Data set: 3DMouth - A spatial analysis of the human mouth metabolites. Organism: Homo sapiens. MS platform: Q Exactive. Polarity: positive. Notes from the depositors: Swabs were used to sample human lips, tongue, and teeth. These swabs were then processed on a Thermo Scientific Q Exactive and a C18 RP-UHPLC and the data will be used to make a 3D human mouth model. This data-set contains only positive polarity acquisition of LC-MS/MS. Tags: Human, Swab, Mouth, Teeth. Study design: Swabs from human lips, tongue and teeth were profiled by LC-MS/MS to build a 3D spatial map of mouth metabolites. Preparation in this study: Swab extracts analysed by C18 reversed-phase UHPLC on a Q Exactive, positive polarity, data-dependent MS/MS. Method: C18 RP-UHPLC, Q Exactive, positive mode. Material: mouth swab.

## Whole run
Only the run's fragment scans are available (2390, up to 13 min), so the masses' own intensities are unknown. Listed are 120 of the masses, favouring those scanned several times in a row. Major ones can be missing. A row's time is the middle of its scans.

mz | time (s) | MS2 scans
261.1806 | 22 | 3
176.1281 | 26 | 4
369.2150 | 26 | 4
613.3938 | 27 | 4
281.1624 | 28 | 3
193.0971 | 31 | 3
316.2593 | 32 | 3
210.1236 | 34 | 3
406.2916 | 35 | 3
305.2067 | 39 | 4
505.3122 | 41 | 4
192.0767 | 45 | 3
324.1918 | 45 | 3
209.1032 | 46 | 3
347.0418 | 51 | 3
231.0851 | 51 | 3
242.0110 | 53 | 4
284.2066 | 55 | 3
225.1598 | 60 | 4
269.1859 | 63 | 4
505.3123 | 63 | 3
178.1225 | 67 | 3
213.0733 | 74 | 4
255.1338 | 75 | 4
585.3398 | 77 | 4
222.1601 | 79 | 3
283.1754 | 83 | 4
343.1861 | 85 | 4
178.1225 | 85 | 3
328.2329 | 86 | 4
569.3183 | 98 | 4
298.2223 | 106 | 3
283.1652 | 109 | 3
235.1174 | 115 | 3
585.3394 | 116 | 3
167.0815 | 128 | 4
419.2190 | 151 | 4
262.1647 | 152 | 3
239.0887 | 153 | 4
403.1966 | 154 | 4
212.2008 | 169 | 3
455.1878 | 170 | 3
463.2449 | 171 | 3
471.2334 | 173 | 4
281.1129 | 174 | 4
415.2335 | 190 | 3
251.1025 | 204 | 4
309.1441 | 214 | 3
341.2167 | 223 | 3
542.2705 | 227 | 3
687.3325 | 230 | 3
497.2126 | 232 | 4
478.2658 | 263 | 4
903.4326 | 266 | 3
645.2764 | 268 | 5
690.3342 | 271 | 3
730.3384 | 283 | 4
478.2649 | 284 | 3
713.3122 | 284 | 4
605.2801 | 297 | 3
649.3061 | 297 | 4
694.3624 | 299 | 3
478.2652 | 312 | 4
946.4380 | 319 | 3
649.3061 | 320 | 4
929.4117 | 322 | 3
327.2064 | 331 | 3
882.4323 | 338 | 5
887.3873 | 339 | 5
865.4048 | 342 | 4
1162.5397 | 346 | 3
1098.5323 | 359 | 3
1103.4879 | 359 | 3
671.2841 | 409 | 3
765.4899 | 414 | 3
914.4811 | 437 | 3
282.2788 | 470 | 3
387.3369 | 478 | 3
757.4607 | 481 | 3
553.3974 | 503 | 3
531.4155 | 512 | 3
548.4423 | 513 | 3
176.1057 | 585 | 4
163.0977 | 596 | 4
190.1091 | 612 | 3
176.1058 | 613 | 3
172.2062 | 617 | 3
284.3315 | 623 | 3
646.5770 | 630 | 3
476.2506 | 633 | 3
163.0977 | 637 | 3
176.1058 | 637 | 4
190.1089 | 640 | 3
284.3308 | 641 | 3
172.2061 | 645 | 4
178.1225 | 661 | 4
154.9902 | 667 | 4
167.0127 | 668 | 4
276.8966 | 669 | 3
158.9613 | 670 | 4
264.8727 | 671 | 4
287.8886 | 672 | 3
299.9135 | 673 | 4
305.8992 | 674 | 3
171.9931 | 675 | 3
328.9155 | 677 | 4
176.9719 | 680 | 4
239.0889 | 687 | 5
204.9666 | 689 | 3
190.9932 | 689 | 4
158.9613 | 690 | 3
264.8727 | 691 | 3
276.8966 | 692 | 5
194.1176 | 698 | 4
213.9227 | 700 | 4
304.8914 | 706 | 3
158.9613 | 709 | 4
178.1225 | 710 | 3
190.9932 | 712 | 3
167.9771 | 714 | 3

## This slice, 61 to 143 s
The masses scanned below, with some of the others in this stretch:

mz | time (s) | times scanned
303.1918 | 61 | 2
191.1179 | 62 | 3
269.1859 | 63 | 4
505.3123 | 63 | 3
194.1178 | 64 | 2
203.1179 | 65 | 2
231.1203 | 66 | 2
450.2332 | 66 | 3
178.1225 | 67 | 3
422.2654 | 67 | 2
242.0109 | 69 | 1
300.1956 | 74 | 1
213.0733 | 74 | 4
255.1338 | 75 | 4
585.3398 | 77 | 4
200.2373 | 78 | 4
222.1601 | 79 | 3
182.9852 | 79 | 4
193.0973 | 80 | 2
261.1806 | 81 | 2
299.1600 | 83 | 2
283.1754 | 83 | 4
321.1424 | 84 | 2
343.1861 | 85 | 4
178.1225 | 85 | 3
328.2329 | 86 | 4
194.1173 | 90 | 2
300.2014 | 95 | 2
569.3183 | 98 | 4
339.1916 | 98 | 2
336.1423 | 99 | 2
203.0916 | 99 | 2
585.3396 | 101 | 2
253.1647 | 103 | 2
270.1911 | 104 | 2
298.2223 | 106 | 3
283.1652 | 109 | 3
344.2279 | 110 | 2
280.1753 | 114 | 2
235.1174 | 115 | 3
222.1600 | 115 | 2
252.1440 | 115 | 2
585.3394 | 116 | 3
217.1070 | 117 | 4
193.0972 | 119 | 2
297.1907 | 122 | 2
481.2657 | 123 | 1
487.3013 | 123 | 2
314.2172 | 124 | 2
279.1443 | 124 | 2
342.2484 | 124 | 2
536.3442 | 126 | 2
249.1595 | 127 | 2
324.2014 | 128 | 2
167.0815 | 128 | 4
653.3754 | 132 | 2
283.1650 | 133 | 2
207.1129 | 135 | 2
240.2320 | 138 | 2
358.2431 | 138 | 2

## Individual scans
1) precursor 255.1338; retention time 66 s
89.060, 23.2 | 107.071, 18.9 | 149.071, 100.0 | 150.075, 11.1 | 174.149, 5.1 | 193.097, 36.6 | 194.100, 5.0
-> Tentatively Cc1ccc(NC(=O)OCCOCCO)cc1N or a related isomer (C12H18N2O4, [M+H]+). (p = 0.51).
Fragment ions: 193.097 C10H13N2O2+ (C2H6O2 lost) | 149.071 C8H9N2O+ | 107.071 C4H11O3+ | 89.060 C4H9O2+
Structure candidates for C12H18N2O4 [M+H]+, most likely first: Cc1ccc(NC(=O)OCCOCCO)cc1N: 39% | Cc1ccc(N)cc1NC(=O)OCCOCCO: 21% | Cc1c(N)cccc1NC(=O)OCCOCCO: 15% | none of these: 25%

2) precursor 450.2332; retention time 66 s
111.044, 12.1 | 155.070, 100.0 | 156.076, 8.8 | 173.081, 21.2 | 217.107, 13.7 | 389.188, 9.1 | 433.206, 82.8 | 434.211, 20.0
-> [M+NH4]+ of C20H32O10, probably 1,4,7,14,17,20-hexaoxacyclohexacosane-8,13,21,26-tetrone, O=C1CCCCC(=O)OCCOCCOC(=O)CCCCC(=O)OCCOCCO1. (p = 0.74).
Fragment ions: 433.206 C20H33O10+ (NH3 lost) | 217.107 C10H17O5+ | 173.081 C8H13O4+ | 111.044 C6H7O2+
Structure candidates for C20H32O10 [M+NH4]+, most likely first: 1,4,7,14,17,20-hexaoxacyclohexacosane-8,13,21,26-tetrone, O=C1CCCCC(=O)OCCOCCOC(=O)CCCCC(=O)OCCOCCO1: 74% | none of these: 26%

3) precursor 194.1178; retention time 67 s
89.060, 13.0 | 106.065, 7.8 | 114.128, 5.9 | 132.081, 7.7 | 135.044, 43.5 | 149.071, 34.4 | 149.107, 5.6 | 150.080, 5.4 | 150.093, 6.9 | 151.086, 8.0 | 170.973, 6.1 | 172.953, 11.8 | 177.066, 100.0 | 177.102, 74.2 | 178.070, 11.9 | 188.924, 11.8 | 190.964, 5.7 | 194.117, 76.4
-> Ion formula C11H16NO2+; adduct and structure open. Much of the strong signal is not assigned to this ion.

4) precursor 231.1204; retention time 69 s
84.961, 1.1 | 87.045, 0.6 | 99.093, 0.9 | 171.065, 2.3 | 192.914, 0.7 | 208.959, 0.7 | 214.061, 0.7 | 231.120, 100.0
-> Tentative composition C9H20NaO5+. This scan alone may not settle the call.

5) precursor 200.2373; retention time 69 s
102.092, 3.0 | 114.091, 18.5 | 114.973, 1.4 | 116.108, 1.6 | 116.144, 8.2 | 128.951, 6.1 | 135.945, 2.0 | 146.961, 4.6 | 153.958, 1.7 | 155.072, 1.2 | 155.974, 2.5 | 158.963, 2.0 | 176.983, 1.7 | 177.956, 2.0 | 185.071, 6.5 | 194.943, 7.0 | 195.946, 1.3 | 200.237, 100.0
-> Tentative composition C13H30N+.

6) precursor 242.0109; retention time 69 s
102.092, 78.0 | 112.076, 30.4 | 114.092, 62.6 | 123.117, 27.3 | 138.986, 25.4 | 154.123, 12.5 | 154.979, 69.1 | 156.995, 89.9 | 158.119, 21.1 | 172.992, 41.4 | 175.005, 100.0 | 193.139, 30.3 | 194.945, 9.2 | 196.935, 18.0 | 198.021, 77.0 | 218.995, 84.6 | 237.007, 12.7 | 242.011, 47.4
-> Likely iron adduct ion: FeC8H12NO4+. (p = 0.85)

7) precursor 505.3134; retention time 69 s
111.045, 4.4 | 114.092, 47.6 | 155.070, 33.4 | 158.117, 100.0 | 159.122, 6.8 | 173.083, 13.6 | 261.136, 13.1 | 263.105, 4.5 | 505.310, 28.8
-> Tentative composition C24H45N2O9+. (p = 0.50).
Fragment ions: 505.310 C24H45N2O9+ precursor | 263.105 C13H15N2O4+ | 261.136 C12H21O6+ | 173.083 C11H11NO+• | 158.117 C8H16NO2+ | 114.092 C6H12NO+ | 111.045 C6H7O2+

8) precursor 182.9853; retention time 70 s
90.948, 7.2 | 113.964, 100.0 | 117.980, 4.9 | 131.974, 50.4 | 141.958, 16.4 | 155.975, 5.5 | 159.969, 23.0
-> Reads as inorganic or metal-containing ion. (p = 0.80)

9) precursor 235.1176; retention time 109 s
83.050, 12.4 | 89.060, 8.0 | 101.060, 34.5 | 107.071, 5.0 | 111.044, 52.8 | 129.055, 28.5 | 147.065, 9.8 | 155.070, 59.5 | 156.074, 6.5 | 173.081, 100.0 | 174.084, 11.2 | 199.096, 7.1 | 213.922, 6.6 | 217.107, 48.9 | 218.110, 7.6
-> C10H19O6+; most likely C10H18O6 as [M+H]+. No structure assigned. (p = 0.99). Likely class: Hydroxy acids and derivatives.
Fragment ions: 217.107 C10H17O5+ (H2O lost) | 199.096 C10H15O4+ (2 H2O lost) | 173.081 C8H13O4+ (C2H6O2 lost) | 147.065 C6H11O4+ (C4H8O2 lost) | 129.055 C6H9O3+ | 111.044 C6H7O2+ | 107.071 C4H11O3+ | 101.060 C5H9O2+ | 89.060 C4H9O2+ | 83.050 C5H7O+
Structure candidates for C10H18O6 [M+H]+, most likely first: 6-[2-(2-hydroxyethoxy)ethoxy]-6-oxohexanoic acid, O=C(O)CCCCC(=O)OCCOCCO: 52% | bis(2-hydroxyethyl) hexanedioate, O=C(CCCCC(=O)OCCO)OCCO: 18% | none of these: 30%

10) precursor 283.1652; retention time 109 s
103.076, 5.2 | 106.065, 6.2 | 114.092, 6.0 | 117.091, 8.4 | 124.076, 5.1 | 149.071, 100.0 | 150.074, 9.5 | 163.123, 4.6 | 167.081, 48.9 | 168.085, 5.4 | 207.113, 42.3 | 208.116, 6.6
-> C14H23N2O4+; most likely C14H22N2O4 as [M+H]+. No structure assigned. (p = 0.99).
Fragment ions: 207.113 C11H15N2O2+ (C3H8O2 lost) | 167.081 C8H11N2O2+ | 163.123 C10H15N2+ | 149.071 C8H9N2O+ | 124.076 C7H10NO+ | 117.091 C6H13O2+ | 114.092 C6H12NO+ | 106.065 C7H8N+ | 103.076 C5H11O2+

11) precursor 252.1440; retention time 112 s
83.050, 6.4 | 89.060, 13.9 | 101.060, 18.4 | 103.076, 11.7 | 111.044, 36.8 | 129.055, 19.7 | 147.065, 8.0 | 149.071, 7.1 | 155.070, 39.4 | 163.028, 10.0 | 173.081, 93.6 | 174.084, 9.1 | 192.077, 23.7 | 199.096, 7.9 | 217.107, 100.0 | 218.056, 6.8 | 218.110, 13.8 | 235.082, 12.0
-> Comes out with scan 9, and the two masses fit one molecule, C10H18O6, as [M+H]+ there and [M+NH4]+ here. Tentatively 6-[2-(2-hydroxyethoxy)ethoxy]-6-oxohexanoic acid, O=C(O)CCCCC(=O)OCCOCCO or a related isomer (C10H18O6, [M+NH4]+). (p = 0.52).
Fragment ions: 217.107 C10H17O5+ (H2O + NH3 lost) | 199.096 C10H15O4+ (2 H2O + NH3 lost) | 173.081 C8H13O4+ | 147.065 C6H11O4+ | 129.055 C6H9O3+ | 111.044 C6H7O2+ | 103.076 C5H11O2+ | 101.060 C5H9O2+ | 89.060 C4H9O2+ | 83.050 C5H7O+
Structure candidates for C10H18O6 [M+NH4]+, most likely first: 6-[2-(2-hydroxyethoxy)ethoxy]-6-oxohexanoic acid, O=C(O)CCCCC(=O)OCCOCCO: 41% | bis(2-hydroxyethyl) hexanedioate, O=C(CCCCC(=O)OCCO)OCCO: 22% | bis(2-hydroxyethyl) 3-methylpentanedioate, CC(CC(=O)OCCO)CC(=O)OCCO: 4% | none of these: 33%

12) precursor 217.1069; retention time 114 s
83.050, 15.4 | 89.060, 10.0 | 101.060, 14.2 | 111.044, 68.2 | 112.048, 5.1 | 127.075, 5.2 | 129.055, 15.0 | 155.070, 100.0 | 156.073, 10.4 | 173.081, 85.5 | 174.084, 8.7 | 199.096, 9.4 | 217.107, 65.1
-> Ion formula C10H17O5+; adduct and structure open. (p = 0.99).
Fragment ions: 217.107 C10H17O5+ precursor | 199.096 C10H15O4+ (H2O lost) | 173.081 C8H13O4+ (C2H4O lost) | 129.055 C6H9O3+ (C4H8O2 lost) | 127.075 C7H11O2+ (C3H6O3 lost) | 111.044 C6H7O2+ | 101.060 C5H9O2+ | 89.060 C4H9O2+ | 83.050 C5H7O+

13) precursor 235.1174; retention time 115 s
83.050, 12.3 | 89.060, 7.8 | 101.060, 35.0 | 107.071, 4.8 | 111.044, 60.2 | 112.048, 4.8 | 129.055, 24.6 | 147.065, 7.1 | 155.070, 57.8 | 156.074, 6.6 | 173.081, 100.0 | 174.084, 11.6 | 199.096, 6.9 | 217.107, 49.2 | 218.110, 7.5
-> Elutes with scan 11, and the two masses fit one molecule, C10H18O6, as [M+NH4]+ there and [M+H]+ here. So this ion is probably C10H19O6+.
Fragment ions: 217.107 C10H17O5+ (H2O lost) | 199.096 C10H15O4+ (2 H2O lost) | 173.081 C8H13O4+ (C2H6O2 lost) | 147.065 C6H11O4+ (C4H8O2 lost) | 129.055 C6H9O3+ | 111.044 C6H7O2+ | 107.071 C4H11O3+ | 101.060 C5H9O2+ | 89.060 C4H9O2+ | 83.050 C5H7O+
Structure candidates for C10H18O6 [M+H]+, most likely first: 6-[2-(2-hydroxyethoxy)ethoxy]-6-oxohexanoic acid, O=C(O)CCCCC(=O)OCCOCCO: 52% | bis(2-hydroxyethyl) hexanedioate, O=C(CCCCC(=O)OCCO)OCCO: 18% | none of these: 30%

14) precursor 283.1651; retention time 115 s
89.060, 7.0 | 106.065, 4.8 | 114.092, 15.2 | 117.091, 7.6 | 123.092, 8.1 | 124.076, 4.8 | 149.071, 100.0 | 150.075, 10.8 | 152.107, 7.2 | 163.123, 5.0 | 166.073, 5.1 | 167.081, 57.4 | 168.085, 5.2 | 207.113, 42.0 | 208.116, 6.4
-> C14H23N2O4+; most likely C14H22N2O4 as [M+H]+. No structure assigned. (p = 0.98).
Fragment ions: 207.113 C11H15N2O2+ (C3H8O2 lost) | 167.081 C8H11N2O2+ | 163.123 C10H15N2+ | 152.107 C9H14NO+ | 149.071 C8H9N2O+ | 124.076 C7H10NO+ | 123.092 C7H11N2+ | 117.091 C6H13O2+ | 114.092 C6H12NO+ | 106.065 C7H8N+

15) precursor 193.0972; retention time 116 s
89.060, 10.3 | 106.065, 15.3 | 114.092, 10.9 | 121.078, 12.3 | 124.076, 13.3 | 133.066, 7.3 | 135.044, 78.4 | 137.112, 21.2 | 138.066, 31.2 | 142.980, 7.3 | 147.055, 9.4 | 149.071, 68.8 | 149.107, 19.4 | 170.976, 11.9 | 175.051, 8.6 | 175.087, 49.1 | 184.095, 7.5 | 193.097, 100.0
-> Ion formula C10H13N2O2+; adduct and structure open. (p = 0.98).
Fragment ions: 193.097 C10H13N2O2+ precursor | 175.087 C10H11N2O+ (H2O lost) | 149.107 C9H13N2+ (CO2 lost) | 149.071 C8H9N2O+ (C2H4O lost) | 147.055 C8H7N2O+ (C2H6O lost) | 135.044 C8H7O2+ (C2H6N2 lost) | 133.066 C9H9O+ (CH4N2O lost) | 124.076 C7H10NO+ (C3H3NO lost) | 121.078 C7H9N2+ (C3H4O2 lost) | 106.065 C7H8N+ (C3H5NO2 lost)

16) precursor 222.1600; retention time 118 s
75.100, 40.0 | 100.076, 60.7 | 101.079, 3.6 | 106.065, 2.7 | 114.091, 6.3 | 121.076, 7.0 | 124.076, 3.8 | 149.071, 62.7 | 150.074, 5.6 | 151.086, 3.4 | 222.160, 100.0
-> C12H20N3O+; most likely C12H19N3O as [M+H]+. No structure assigned. (p = 0.98).
Fragment ions: 222.160 C12H20N3O+ precursor | 151.086 C8H11N2O+ (C4H9N lost) | 149.071 C8H9N2O+ (C4H11N lost) | 124.076 C7H10NO+ (C5H10N2 lost) | 121.076 C7H9N2+ | 114.091 C6H12NO+ | 106.065 C7H8N+ | 100.076 C5H10NO+
Structure candidates for C12H19N3O [M+H]+, most likely first: 3-(3-amino-4-methylphenyl)-1,1-diethylurea, CCN(CC)C(=O)Nc1ccc(C)c(N)c1: 12% | 3-(3-amino-2-methylphenyl)-1,1-diethylurea, CCN(CC)C(=O)Nc1cccc(N)c1C: 11% | 3-(5-amino-2-methylphenyl)-1,1-diethylurea, CCN(CC)C(=O)Nc1cc(N)ccc1C: 8% | none of these: 69%

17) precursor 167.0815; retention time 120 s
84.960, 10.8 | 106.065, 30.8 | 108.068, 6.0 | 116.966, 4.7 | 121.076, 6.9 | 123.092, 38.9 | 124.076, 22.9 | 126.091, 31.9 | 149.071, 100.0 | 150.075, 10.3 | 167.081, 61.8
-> C8H11N2O2+; most likely C8H10N2O2 as [M+H]+. No structure assigned. (p = 0.97).
Fragment ions: 167.081 C8H11N2O2+ precursor | 149.071 C8H9N2O+ (H2O lost) | 124.076 C7H10NO+ (HNCO lost) | 123.092 C7H11N2+ (CO2 lost) | 121.076 C7H9N2+ (CH2O2 lost) | 106.065 C7H8N+ (CH3NO2 lost)

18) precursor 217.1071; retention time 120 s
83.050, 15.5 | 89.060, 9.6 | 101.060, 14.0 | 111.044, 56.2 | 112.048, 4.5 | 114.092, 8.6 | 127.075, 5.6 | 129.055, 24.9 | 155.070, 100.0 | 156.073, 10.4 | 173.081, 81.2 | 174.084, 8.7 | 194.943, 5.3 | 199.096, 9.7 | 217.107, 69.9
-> Ion formula C10H17O5+; adduct and structure open. (p = 0.99).
Fragment ions: 217.107 C10H17O5+ precursor | 199.096 C10H15O4+ (H2O lost) | 173.081 C8H13O4+ (C2H4O lost) | 129.055 C6H9O3+ (C4H8O2 lost) | 127.075 C7H11O2+ (C3H6O3 lost) | 111.044 C6H7O2+ | 101.060 C5H9O2+ | 89.060 C4H9O2+ | 83.050 C5H7O+

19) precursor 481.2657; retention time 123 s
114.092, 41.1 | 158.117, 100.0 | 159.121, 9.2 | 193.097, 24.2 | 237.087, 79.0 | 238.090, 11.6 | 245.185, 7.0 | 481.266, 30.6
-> Formula C24H37FN4O3S ([M+H]+), rings plus double bonds: 8. No structure assigned.
Fragment ions: 481.266 C24H38FN4O3S+ precursor | 245.185 C12H25N2O3+ | 237.087 C12H14FN2S+ | 193.097 C10H13N2O2+ | 158.117 C8H16NO2+ | 114.092 C6H12NO+

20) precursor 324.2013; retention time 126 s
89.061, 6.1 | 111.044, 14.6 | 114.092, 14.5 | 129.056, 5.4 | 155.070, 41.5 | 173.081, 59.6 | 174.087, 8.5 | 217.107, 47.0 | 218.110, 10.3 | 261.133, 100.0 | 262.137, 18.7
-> C14H30NO7+; most likely C14H26O7 as [M+NH4]+. No structure assigned. (p = 0.96).
Fragment ions: 261.133 C12H21O6+ | 173.081 C8H13O4+ | 129.056 C6H9O3+ | 111.044 C6H7O2+ | 89.061 C4H9O2+

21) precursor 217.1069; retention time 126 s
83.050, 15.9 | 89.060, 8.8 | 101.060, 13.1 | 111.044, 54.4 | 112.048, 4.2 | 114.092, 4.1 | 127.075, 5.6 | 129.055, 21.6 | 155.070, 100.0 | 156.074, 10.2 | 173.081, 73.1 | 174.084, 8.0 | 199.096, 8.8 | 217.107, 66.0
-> Ion formula C10H17O5+; adduct and structure open. May be an in-source fragment. (p = 0.99).
Fragment ions: 217.107 C10H17O5+ precursor | 199.096 C10H15O4+ (H2O lost) | 173.081 C8H13O4+ (C2H4O lost) | 129.055 C6H9O3+ (C4H8O2 lost) | 127.075 C7H11O2+ (C3H6O3 lost) | 111.044 C6H7O2+ | 101.060 C5H9O2+ | 89.060 C4H9O2+ | 83.050 C5H7O+

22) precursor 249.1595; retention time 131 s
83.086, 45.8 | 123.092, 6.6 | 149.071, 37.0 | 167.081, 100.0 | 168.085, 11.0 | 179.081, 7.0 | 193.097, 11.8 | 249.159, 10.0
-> C14H21N2O2+; most likely C14H20N2O2 as [M+H]+. No structure assigned. (p = 0.93).
Fragment ions: 249.159 C14H21N2O2+ precursor | 193.097 C10H13N2O2+ (C4H8 lost) | 179.081 C9H11N2O2+ (C5H10 lost) | 167.081 C8H11N2O2+ (C6H10 lost) | 149.071 C8H9N2O+ | 123.092 C7H11N2+ | 83.086 C6H11+

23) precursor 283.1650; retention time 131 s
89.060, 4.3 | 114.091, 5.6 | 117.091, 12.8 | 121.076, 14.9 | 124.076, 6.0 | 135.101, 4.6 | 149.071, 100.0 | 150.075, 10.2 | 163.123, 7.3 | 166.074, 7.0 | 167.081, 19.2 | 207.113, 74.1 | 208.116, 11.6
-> C14H23N2O4+; most likely C14H22N2O4 as [M+H]+. No structure assigned. (p = 0.99). Likely class: Benzene and substituted derivatives.
Fragment ions: 207.113 C11H15N2O2+ (C3H8O2 lost) | 167.081 C8H11N2O2+ | 163.123 C10H15N2+ | 149.071 C8H9N2O+ | 135.101 C6H15O3+ | 124.076 C7H10NO+ | 121.076 C7H9N2+ | 117.091 C6H13O2+ | 114.091 C6H12NO+

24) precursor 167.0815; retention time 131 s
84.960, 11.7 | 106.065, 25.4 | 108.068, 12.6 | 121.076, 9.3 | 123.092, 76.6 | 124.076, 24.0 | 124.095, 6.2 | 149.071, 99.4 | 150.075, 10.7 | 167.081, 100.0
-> Ion formula C8H11N2O2+; adduct and structure open. (p = 1.00).
Fragment ions: 167.081 C8H11N2O2+ precursor | 149.071 C8H9N2O+ (H2O lost) | 124.076 C7H10NO+ (HNCO lost) | 123.092 C7H11N2+ (CO2 lost) | 121.076 C7H9N2+ (CH2O2 lost) | 108.068 C6H8N2+• | 106.065 C7H8N+ (CH3NO2 lost)

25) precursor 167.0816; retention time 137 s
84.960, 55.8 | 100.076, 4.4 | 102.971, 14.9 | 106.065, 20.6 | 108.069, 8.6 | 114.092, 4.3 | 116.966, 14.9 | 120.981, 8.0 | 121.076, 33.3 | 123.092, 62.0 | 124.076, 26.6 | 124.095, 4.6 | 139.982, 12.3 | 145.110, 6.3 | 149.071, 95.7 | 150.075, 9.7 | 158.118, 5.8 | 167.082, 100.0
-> C8H11N2O2+; most likely C8H10N2O2 as [M+H]+. No structure assigned. (p = 0.96).
Fragment ions: 167.082 C8H11N2O2+ precursor | 149.071 C8H9N2O+ (H2O lost) | 124.076 C7H10NO+ (HNCO lost) | 123.092 C7H11N2+ (CO2 lost) | 121.076 C7H9N2+ (CH2O2 lost) | 106.065 C7H8N+ (CH3NO2 lost) | 100.076 C5H10NO+ (C3HNO lost)

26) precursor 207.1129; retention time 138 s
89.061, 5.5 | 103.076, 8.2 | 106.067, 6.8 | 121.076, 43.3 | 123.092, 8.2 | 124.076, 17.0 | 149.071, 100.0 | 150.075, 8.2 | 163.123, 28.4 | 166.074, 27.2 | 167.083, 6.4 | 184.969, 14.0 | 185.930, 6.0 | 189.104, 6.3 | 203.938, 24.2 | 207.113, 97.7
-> Ion formula C11H15N2O2+; adduct and structure open. (p = 1.00). Likely class: Benzene and substituted derivatives.
Fragment ions: 207.113 C11H15N2O2+ precursor | 189.104 C11H13N2O+ (H2O lost) | 167.083 C8H11N2O2+ (C3H4 lost) | 166.074 C8H10N2O2+• | 163.123 C10H15N2+ (CO2 lost) | 149.071 C8H9N2O+ (C3H6O lost) | 124.076 C7H10NO+ (C4H5NO lost) | 123.092 C7H11N2+ (C4H4O2 lost) | 121.076 C7H9N2+ (C4H6O2 lost) | 106.067 C7H8N+ | 103.076 C5H11O2+

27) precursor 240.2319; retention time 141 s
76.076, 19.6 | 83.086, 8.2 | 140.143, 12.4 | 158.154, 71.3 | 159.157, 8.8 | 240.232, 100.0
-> C15H30NO+; most likely C15H29NO as [M+H]+. No structure assigned. (p = 0.96). Likely class: Organonitrogen compounds.
Fragment ions: 240.232 C15H30NO+ precursor | 158.154 C9H20NO+ (C6H10 lost) | 140.143 C9H18N+ | 83.086 C6H11+ | 76.076 C3H10NO+
Structure candidates for C15H29NO [M+H]+, most likely first: N-(2-cyclohexyloxypropyl)cyclohexanamine, CC(CNC1CCCCC1)OC1CCCCC1: 7% | 1-(dicyclohexylamino)propan-2-ol, CC(O)CN(C1CCCCC1)C1CCCCC1: 6% | N-(2-cyclohexyloxyethyl)-N-methylcyclohexanamine, CN(CCOC1CCCCC1)C1CCCCC1: 6% | none of these: 81%

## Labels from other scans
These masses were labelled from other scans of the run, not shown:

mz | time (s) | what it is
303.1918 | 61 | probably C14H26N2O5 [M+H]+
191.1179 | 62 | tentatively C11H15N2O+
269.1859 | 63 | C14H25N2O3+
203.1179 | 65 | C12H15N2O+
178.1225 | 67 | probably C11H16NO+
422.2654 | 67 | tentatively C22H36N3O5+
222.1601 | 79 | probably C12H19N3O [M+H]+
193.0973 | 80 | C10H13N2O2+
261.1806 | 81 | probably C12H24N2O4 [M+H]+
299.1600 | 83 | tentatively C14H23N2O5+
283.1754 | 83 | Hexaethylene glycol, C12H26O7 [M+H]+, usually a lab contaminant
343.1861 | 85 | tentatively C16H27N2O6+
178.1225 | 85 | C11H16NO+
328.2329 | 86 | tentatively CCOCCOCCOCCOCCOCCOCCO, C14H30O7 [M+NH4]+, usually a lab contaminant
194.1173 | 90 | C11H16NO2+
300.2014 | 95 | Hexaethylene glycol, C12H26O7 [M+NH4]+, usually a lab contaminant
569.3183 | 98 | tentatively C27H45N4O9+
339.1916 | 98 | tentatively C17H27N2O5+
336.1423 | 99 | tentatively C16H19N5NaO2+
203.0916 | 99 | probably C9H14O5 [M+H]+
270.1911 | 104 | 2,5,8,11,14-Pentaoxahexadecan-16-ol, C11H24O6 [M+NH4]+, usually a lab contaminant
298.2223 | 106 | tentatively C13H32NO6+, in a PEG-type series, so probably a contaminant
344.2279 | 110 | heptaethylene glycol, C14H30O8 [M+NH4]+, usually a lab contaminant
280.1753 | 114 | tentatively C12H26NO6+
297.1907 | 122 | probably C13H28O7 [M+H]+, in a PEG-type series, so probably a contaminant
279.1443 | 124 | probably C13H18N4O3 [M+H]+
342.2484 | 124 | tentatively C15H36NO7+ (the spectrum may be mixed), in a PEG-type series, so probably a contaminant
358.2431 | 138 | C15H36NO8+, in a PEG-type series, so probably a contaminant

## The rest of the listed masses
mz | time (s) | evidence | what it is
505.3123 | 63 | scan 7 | tentatively C24H45N2O9+
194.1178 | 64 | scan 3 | probably C11H16NO2+ (the spectrum may be mixed)
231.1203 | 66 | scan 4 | tentatively C9H20NaO5+
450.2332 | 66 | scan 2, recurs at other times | likely 1,4,7,14,17,20-hexaoxacyclohexacosane-8,13,21,26-tetrone, C20H32O10 [M+NH4]+, usually a lab contaminant (perhaps background, or a peak's tail)
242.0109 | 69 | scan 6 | probably an iron adduct ion
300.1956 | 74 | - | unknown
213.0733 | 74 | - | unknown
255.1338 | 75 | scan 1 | tentatively Cc1ccc(NC(=O)OCCOCCO)cc1N or an isomer, C12H18N2O4 [M+H]+
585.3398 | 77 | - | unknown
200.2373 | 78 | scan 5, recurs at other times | tentatively C13H30N+ (perhaps background, or a peak's tail)
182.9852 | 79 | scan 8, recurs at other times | probably an inorganic or metal-containing ion (perhaps background, or a peak's tail)
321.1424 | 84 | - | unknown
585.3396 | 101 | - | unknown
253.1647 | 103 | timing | probably [M+H]+ of the molecule that gives 270.1911 (2,5,8,11,14-Pentaoxahexadecan-16-ol), usually a lab contaminant
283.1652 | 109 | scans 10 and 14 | probably C14H22N2O4 [M+H]+
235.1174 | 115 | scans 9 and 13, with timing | probably [M+H]+ of the molecule that gives 252.1440 (C10H18O6), usually a lab contaminant
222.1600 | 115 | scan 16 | probably C12H19N3O [M+H]+
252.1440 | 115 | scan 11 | tentatively 6-[2-(2-hydroxyethoxy)ethoxy]-6-oxohexanoic acid or an isomer, C10H18O6 [M+NH4]+, usually a lab contaminant
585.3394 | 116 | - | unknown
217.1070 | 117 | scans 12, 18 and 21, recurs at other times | C10H17O5+ (perhaps background, or a peak's tail)
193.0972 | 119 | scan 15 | C10H13N2O2+
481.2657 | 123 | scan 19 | probably C24H37FN4O3S [M+H]+
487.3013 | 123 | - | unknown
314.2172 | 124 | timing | probably [M+NH4]+ of the molecule that gives 297.1907 (C13H28O7), in a PEG-type series, so probably a contaminant
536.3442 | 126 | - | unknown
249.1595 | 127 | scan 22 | probably C14H20N2O2 [M+H]+
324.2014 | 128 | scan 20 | probably C14H26O7 [M+NH4]+
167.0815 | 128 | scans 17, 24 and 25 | probably C8H10N2O2 [M+H]+
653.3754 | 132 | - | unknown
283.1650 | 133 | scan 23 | probably C14H22N2O4 [M+H]+
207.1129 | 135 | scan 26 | C11H15N2O2+
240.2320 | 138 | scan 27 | probably C15H29NO [M+H]+

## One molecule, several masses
- At 104 s, 2 masses probably come from one molecule, 2,5,8,11,14-Pentaoxahexadecan-16-ol (C11H24O6), usually a lab contaminant: 270.1911 [M+NH4]+ and 253.1647 [M+H]+.
- At 115 s, 2 masses probably come from one molecule, tentatively 6-[2-(2-hydroxyethoxy)ethoxy]-6-oxohexanoic acid or an isomer (C10H18O6), usually a lab contaminant: 252.1440 [M+NH4]+ and 235.1174 [M+H]+.
- At 122 s, 2 masses probably come from one molecule, C13H28O7, in a PEG-type series, so probably a contaminant: 297.1907 [M+H]+ and 314.2172 [M+NH4]+.